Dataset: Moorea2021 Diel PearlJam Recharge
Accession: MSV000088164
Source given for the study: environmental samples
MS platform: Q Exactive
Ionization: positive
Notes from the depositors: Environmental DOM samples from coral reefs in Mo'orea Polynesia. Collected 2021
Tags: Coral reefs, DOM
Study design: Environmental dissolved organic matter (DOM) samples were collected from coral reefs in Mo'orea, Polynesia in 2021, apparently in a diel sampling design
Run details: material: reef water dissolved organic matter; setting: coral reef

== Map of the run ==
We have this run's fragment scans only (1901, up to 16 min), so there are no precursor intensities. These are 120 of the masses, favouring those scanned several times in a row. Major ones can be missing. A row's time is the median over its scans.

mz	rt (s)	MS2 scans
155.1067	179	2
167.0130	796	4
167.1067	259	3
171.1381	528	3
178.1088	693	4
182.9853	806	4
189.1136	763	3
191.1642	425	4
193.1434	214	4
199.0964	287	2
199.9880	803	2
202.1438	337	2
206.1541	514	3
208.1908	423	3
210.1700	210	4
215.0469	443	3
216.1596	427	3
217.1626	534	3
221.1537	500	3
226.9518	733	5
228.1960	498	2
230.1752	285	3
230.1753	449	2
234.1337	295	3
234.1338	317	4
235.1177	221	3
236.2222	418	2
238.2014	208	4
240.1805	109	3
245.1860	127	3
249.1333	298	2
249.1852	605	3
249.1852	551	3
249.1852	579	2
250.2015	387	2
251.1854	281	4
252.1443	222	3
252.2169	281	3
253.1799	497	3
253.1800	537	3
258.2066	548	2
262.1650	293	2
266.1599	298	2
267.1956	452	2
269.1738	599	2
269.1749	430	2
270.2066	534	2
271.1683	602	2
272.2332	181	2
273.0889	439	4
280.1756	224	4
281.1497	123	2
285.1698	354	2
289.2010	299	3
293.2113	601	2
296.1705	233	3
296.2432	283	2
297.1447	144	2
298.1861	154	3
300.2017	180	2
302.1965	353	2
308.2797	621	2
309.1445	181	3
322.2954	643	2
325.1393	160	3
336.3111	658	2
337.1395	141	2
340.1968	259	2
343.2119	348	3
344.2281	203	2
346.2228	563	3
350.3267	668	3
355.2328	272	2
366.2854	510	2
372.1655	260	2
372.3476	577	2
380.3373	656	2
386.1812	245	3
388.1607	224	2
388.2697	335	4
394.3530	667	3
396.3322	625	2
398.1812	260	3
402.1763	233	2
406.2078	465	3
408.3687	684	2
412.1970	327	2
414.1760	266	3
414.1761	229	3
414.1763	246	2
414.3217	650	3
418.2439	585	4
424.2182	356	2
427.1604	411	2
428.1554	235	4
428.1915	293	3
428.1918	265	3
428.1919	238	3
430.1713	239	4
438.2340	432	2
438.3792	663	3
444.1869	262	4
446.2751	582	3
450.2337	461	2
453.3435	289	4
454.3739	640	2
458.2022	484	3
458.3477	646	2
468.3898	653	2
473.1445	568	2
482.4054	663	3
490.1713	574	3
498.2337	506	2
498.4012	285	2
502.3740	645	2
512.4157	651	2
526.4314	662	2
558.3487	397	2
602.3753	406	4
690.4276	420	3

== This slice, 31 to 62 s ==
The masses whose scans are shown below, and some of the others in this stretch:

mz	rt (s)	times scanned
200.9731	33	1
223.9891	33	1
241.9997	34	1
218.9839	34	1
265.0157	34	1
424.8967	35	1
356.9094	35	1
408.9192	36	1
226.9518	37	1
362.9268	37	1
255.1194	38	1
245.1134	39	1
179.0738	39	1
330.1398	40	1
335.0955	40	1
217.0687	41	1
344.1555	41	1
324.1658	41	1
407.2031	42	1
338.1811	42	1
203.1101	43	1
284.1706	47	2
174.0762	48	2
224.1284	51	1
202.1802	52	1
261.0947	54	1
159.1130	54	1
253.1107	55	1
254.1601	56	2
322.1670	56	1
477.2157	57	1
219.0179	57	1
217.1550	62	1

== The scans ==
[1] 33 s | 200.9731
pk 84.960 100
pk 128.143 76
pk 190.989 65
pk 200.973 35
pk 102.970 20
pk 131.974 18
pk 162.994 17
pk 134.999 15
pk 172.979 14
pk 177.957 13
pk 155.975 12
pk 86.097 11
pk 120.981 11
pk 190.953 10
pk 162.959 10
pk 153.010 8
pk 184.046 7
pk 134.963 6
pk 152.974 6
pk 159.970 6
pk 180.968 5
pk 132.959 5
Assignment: Likely calcium adduct ion: CaC8H3NO3+. Confidence 0.93.

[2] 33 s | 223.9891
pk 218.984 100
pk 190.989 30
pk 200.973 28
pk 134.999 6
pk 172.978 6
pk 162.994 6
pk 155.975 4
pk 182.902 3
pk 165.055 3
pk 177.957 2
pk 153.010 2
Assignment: Likely inorganic or metal-containing ion. Confidence 0.80.

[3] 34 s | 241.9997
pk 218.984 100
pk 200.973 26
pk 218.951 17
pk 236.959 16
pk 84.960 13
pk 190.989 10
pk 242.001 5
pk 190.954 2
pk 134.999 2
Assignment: Likely inorganic or metal-containing ion. Confidence 0.80.

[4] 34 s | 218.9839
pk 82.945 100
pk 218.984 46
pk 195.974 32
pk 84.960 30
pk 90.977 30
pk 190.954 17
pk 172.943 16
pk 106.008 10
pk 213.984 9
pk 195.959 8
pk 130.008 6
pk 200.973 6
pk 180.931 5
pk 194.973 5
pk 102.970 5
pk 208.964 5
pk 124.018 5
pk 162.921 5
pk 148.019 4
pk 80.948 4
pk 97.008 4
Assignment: Likely inorganic or metal-containing ion. A better scan would help confirm this. Confidence 0.78.

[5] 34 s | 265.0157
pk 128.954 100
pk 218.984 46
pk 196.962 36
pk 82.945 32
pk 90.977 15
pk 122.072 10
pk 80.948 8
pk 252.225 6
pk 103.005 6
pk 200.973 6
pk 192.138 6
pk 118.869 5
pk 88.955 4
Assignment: Likely inorganic or metal-containing ion. Confidence 0.80.

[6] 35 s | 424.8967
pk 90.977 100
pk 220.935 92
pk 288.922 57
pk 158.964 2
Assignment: Likely inorganic or metal-containing ion. A better scan would help confirm this. Confidence 0.78.

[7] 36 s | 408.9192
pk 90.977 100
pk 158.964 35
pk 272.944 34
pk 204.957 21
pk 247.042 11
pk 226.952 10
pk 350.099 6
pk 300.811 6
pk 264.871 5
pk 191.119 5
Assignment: Likely inorganic or metal-containing ion. Confidence 0.80.

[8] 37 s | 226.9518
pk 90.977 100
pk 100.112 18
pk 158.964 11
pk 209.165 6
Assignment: Likely salt cluster ion. Confidence 0.80.

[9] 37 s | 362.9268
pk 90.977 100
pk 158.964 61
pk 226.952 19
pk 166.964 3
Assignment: Likely salt cluster ion. Confidence 0.80.

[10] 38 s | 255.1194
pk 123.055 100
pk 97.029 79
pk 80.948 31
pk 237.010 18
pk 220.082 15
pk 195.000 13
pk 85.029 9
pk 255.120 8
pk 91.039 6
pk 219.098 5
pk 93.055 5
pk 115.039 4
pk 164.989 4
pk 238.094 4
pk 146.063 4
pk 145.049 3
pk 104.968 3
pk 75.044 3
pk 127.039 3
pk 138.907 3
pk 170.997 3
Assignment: Losses from the precursor: H2O + NH3 to 220.082. By mass alone: 91.039 C3H7O3+, 85.029 C4H5O2+.

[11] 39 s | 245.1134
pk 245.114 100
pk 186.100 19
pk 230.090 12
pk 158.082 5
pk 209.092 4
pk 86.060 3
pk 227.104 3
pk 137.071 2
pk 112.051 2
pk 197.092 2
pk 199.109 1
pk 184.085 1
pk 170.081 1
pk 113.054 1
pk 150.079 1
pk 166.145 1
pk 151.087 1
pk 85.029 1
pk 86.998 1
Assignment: Likely Palythine, COC1=C(NCC(=O)O)CC(O)(CO)CC1=N (C10H16N2O5, [M+H]+). Confidence 0.77.
Peaks: 86.060 C4H8NO+ loss of C6H9NO4 | 137.071 C7H9N2O+ loss of C3H8O4 | 158.082 C7H12NO3+ loss of C3H5NO2 | 170.081 C8H12NO3+ from *C1=C(OC)C(=N)CC(O)(CO)C1 | 197.092 C9H13N2O3+ loss of CH4O2 | 209.092 C10H13N2O3+ loss of 2 H2O | 227.104 C10H15N2O4+ loss of H2O | 230.090 C9H14N2O5+• | 245.114 C10H17N2O5+ precursor
Candidates for C10H16N2O5 [M+H]+, with the chance of each: Palythine, COC1=C(NCC(=O)O)CC(O)(CO)CC1=N, p=0.77 | none of these, p=0.23

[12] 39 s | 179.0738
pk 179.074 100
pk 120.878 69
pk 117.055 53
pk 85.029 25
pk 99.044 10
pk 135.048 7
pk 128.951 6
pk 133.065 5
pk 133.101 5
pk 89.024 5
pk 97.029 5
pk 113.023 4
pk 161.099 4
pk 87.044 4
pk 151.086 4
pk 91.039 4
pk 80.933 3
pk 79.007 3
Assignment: Composition C7H15O3S+; not identified further. Confidence 0.95.
Peaks: 85.029 C4H5O2+ | 87.044 C4H7O2+ loss of C3H8OS | 89.024 C3H5O3+ loss of C4H10S | 91.039 C3H7O3+ loss of C4H8S | 97.029 C5H5O2+ | 99.044 C5H7O2+ | 117.055 C5H9O3+ loss of C2H6S | 135.048 C5H11O2S+ loss of C2H4O | 179.074 C7H15O3S+ precursor
Candidates for C7H15O3S [M]+, with the chance of each: C[S+](C)CCC(=O)OCCO (in silico), p=0.14 | C[S+](C)CC1OCC(O)C1O, p=0.06 | none of these, p=0.80

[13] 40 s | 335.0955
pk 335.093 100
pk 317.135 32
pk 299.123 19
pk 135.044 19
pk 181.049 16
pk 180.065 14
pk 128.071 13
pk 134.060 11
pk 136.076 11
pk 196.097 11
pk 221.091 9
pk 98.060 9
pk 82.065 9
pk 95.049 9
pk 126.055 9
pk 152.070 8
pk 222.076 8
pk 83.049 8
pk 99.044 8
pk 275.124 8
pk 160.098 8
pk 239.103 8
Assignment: By mass alone: 160.098 C7H14NO3+, 152.070 C8H10NO2+, 128.071 C6H10NO2+, 99.044 C5H7O2+, 98.060 C5H8NO+, 95.049 C6H7O+, 83.049 C5H7O+, 82.065 C5H8N+.

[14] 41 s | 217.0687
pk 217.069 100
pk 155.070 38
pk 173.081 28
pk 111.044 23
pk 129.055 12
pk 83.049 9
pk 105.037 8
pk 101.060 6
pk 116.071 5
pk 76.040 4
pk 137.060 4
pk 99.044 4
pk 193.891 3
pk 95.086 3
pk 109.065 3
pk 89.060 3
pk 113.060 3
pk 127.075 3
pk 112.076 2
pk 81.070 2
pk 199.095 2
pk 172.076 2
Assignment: Ion formula probably C7H14NaO6+. A better scan would help confirm this.

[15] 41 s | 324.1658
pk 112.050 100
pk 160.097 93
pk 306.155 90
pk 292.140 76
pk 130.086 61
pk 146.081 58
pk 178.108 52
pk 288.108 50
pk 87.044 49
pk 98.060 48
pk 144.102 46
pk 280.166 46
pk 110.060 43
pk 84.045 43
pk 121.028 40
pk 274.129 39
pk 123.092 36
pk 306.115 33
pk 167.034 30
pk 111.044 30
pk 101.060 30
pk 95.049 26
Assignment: C13H26NO8+; most likely C13H25NO8 as [M+H]+. No structure assigned. Confidence 0.93.
Peaks: 84.045 C4H6NO+ | 87.044 C4H7O2+ | 95.049 C6H7O+ | 98.060 C5H8NO+ | 101.060 C5H9O2+ | 110.060 C6H8NO+ | 111.044 C6H7O2+ | 121.028 C7H5O2+ | 130.086 C6H12NO2+ loss of C7H14O6 | 144.102 C7H14NO2+ loss of C6H12O6 | 146.081 C6H12NO3+ loss of C7H14O5 | 160.097 C7H14NO3+ loss of C6H12O5 | 167.034 C8H7O4+ | 178.108 C7H16NO4+ loss of C6H10O4 | 274.129 C12H20NO6+ | 292.140 C12H22NO7+ loss of CH4O | 306.155 C13H24NO7+ loss of H2O

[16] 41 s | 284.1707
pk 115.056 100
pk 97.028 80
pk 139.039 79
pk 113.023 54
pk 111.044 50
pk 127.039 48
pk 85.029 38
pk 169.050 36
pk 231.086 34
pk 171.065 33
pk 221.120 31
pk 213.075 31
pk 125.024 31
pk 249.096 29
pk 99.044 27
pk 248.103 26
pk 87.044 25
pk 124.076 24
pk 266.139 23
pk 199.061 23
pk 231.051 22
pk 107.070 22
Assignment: By mass alone: 107.070 C4H11O3+.

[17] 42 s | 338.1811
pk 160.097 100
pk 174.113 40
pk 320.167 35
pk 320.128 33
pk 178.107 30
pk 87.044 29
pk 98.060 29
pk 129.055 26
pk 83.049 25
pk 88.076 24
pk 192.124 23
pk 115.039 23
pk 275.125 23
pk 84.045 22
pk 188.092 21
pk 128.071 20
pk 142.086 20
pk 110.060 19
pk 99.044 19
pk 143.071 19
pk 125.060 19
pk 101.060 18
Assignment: Ion formula probably C14H28NO8+. Confidence 0.67.
Peaks: 83.049 C5H7O+ | 84.045 C4H6NO+ | 87.044 C4H7O2+ | 88.076 C4H10NO+ | 98.060 C5H8NO+ | 99.044 C5H7O2+ | 101.060 C5H9O2+ | 110.060 C6H8NO+ | 115.039 C5H7O3+ | 125.060 C7H9O2+ | 128.071 C6H10NO2+ | 129.055 C6H9O3+ | 142.086 C7H12NO2+ loss of C7H16O6 | 143.071 C7H11O3+ loss of C7H17NO5 | 160.097 C7H14NO3+ loss of C7H14O5 | 174.113 C8H16NO3+ loss of C6H12O5 | 178.107 C7H16NO4+ loss of C7H12O4 | 188.092 C8H14NO4+ loss of C6H14O4 | 192.124 C8H18NO4+ loss of C6H10O4

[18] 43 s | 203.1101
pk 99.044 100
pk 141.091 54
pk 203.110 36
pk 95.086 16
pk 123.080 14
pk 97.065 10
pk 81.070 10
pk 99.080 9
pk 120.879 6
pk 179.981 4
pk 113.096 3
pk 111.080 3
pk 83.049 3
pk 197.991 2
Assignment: Ion formula probably C10H19O2S+. Confidence 0.82.
Peaks: 81.070 C6H9+ loss of C4H10O2S | 95.086 C7H11+ loss of C3H8O2S | 97.065 C6H9O+ loss of C4H10OS | 99.044 C5H7O2+ loss of C5H12S | 99.080 C6H11O+ loss of C4H8OS | 123.080 C8H11O+ | 141.091 C8H13O2+ loss of C2H6S | 203.110 C10H19O2S+ precursor

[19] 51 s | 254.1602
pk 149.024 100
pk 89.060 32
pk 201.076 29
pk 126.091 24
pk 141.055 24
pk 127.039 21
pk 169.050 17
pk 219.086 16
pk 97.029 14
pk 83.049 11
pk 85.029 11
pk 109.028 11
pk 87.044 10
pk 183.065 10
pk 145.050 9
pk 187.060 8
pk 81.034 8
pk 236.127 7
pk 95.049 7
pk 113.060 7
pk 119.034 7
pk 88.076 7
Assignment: By mass alone: 89.060 C4H9O2+, 88.076 C4H10NO+. Possible markers: 89.060 (polyethylene glycol unit).

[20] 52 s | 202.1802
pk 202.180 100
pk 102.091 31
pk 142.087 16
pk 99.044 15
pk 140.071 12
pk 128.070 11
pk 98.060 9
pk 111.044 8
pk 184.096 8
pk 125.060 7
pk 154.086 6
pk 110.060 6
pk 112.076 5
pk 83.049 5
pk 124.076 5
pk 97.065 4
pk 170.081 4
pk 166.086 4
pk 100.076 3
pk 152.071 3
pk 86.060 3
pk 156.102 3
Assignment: [M+H]+ of C11H23NO2; a weak lead is 4-Hydroxy-1-(2-hydroxyethyl)-2,2,6,6-tetramethylpiperidine, CC1(C)CC(O)CC(C)(C)N1CCO or something close to it.

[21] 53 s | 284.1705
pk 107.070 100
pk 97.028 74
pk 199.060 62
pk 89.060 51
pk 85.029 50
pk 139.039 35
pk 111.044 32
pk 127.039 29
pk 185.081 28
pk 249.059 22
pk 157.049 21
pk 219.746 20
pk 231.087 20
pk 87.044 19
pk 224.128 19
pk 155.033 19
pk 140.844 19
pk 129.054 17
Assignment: Ion formula probably C11H26NO7+. Another ion of the same compound would help confirm this. Confidence 0.67.
Peaks: 85.029 C4H5O2+ | 87.044 C4H7O2+ | 89.060 C4H9O2+ loss of C7H17NO5 | 97.028 C5H5O2+ | 107.070 C4H11O3+ loss of C7H15NO4 | 111.044 C6H7O2+ | 127.039 C6H7O3+ | 129.054 C6H9O3+ | 139.039 C7H7O3+ | 185.081 C9H13O4+

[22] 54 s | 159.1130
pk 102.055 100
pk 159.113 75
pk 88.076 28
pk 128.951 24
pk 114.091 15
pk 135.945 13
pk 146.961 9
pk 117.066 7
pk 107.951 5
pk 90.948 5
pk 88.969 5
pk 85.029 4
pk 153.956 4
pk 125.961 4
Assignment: Ion formula probably C7H15N2O2+. Confidence 0.77.
Peaks: 85.029 C4H5O2+ loss of C3H10N2 | 88.076 C4H10NO+ loss of C3H5NO | 102.055 C4H8NO2+ loss of C3H7N | 114.091 C6H12NO+ loss of CH3NO | 117.066 C4H9N2O2+ loss of C3H6 | 159.113 C7H15N2O2+ precursor
Candidates for C7H14N2O2 [M+H]+, with the chance of each: 2-amino-4-(prop-2-enylamino)butanoic acid, C=CCNCCC(N)C(=O)O, p=0.10 | none of these, p=0.90

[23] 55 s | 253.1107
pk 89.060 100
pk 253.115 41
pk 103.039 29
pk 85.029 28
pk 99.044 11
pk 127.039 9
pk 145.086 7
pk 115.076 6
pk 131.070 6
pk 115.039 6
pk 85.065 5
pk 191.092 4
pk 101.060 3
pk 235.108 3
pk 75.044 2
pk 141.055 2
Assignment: By mass alone: 131.070 C6H11O3+, 115.076 C6H11O2+, 103.039 C4H7O3+, 89.060 C4H9O2+. Possible markers: 89.060 (polyethylene glycol unit). Ranked ion formulas (unconfirmed): C10H21O5S+, score 0.43.

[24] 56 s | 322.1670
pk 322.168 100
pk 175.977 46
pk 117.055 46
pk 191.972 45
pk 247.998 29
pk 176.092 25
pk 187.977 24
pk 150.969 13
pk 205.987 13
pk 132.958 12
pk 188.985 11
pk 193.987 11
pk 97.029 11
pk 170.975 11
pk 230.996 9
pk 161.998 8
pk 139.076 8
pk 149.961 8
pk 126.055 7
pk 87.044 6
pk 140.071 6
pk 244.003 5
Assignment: By mass alone: 140.071 C7H10NO2+, 117.055 C5H9O3+, 97.029 C5H5O2+, 87.044 C4H7O2+.

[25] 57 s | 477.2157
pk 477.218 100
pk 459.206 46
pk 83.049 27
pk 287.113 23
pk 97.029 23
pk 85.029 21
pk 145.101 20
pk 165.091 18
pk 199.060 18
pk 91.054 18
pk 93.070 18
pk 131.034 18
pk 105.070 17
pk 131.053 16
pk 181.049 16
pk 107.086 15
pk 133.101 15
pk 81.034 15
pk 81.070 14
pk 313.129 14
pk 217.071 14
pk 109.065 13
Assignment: Losses from the precursor: H2O to 459.206. By mass alone: 145.101 C11H13+, 133.101 C10H13+, 109.065 C7H9O+, 107.086 C8H11+, 105.070 C8H9+, 97.029 C5H5O2+, 93.070 C7H9+, 91.054 C7H7+, 85.029 C4H5O2+, 83.049 C5H7O+, 81.070 C6H9+, 81.034 C5H5O+. Possible markers: 91.054 (benzyl or tropylium). Ranked ion formulas (unconfirmed): C22H37O9S+, score 0.34.

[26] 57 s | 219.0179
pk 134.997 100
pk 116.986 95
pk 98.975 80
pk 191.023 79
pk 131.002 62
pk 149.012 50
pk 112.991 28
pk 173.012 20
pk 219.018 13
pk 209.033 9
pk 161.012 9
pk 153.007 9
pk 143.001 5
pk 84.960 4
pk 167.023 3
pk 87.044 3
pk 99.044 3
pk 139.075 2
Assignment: Likely calcium adduct ion: CaC6H11O6+. Confidence 0.94.

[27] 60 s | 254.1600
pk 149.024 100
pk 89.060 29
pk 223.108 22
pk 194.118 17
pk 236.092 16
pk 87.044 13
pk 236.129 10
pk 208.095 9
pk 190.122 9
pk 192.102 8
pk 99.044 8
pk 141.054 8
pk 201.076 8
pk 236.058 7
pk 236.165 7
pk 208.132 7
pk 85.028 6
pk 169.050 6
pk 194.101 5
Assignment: By mass alone: 89.060 C4H9O2+. Possible markers: 89.060 (polyethylene glycol unit).

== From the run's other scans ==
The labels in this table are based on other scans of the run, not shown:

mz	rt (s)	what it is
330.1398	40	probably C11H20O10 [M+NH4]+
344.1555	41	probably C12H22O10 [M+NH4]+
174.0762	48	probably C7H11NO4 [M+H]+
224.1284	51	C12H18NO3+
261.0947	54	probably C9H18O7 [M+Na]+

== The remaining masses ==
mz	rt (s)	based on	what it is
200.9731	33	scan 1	probably a calcium adduct ion
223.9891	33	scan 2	probably an inorganic or metal-containing ion
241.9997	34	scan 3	probably an inorganic or metal-containing ion
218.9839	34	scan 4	probably an inorganic or metal-containing ion
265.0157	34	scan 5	probably an inorganic or metal-containing ion
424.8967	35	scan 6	probably an inorganic or metal-containing ion
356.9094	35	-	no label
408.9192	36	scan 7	probably an inorganic or metal-containing ion
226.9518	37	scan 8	probably a salt cluster ion
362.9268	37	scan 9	probably a salt cluster ion
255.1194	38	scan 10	no label
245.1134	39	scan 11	likely Palythine, C10H16N2O5 [M+H]+
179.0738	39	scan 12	C7H15O3S+
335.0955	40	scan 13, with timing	probably [M+Na]+ of the molecule that gives 330.1398 (C11H20O10)
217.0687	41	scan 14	tentatively C7H14NaO6+
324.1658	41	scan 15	probably C13H25NO8 [M+H]+
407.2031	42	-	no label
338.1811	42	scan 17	tentatively C14H28NO8+
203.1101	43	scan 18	tentatively C10H19O2S+
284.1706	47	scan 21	tentatively C11H26NO7+
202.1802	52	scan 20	tentatively 4-Hydroxy-1-(2-hydroxyethyl)-2,2,6,6-tetramethylpiperidine or an isomer, C11H23NO2 [M+H]+, usually a lab contaminant
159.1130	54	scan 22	tentatively C7H15N2O2+
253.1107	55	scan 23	no label
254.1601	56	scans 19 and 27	no label
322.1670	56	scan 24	no label
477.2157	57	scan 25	no label
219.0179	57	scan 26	probably a calcium adduct ion
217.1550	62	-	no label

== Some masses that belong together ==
- At 40 s, 2 masses probably come from one molecule, C11H20O10: 330.1398 [M+NH4]+ and 335.0955 [M+Na]+.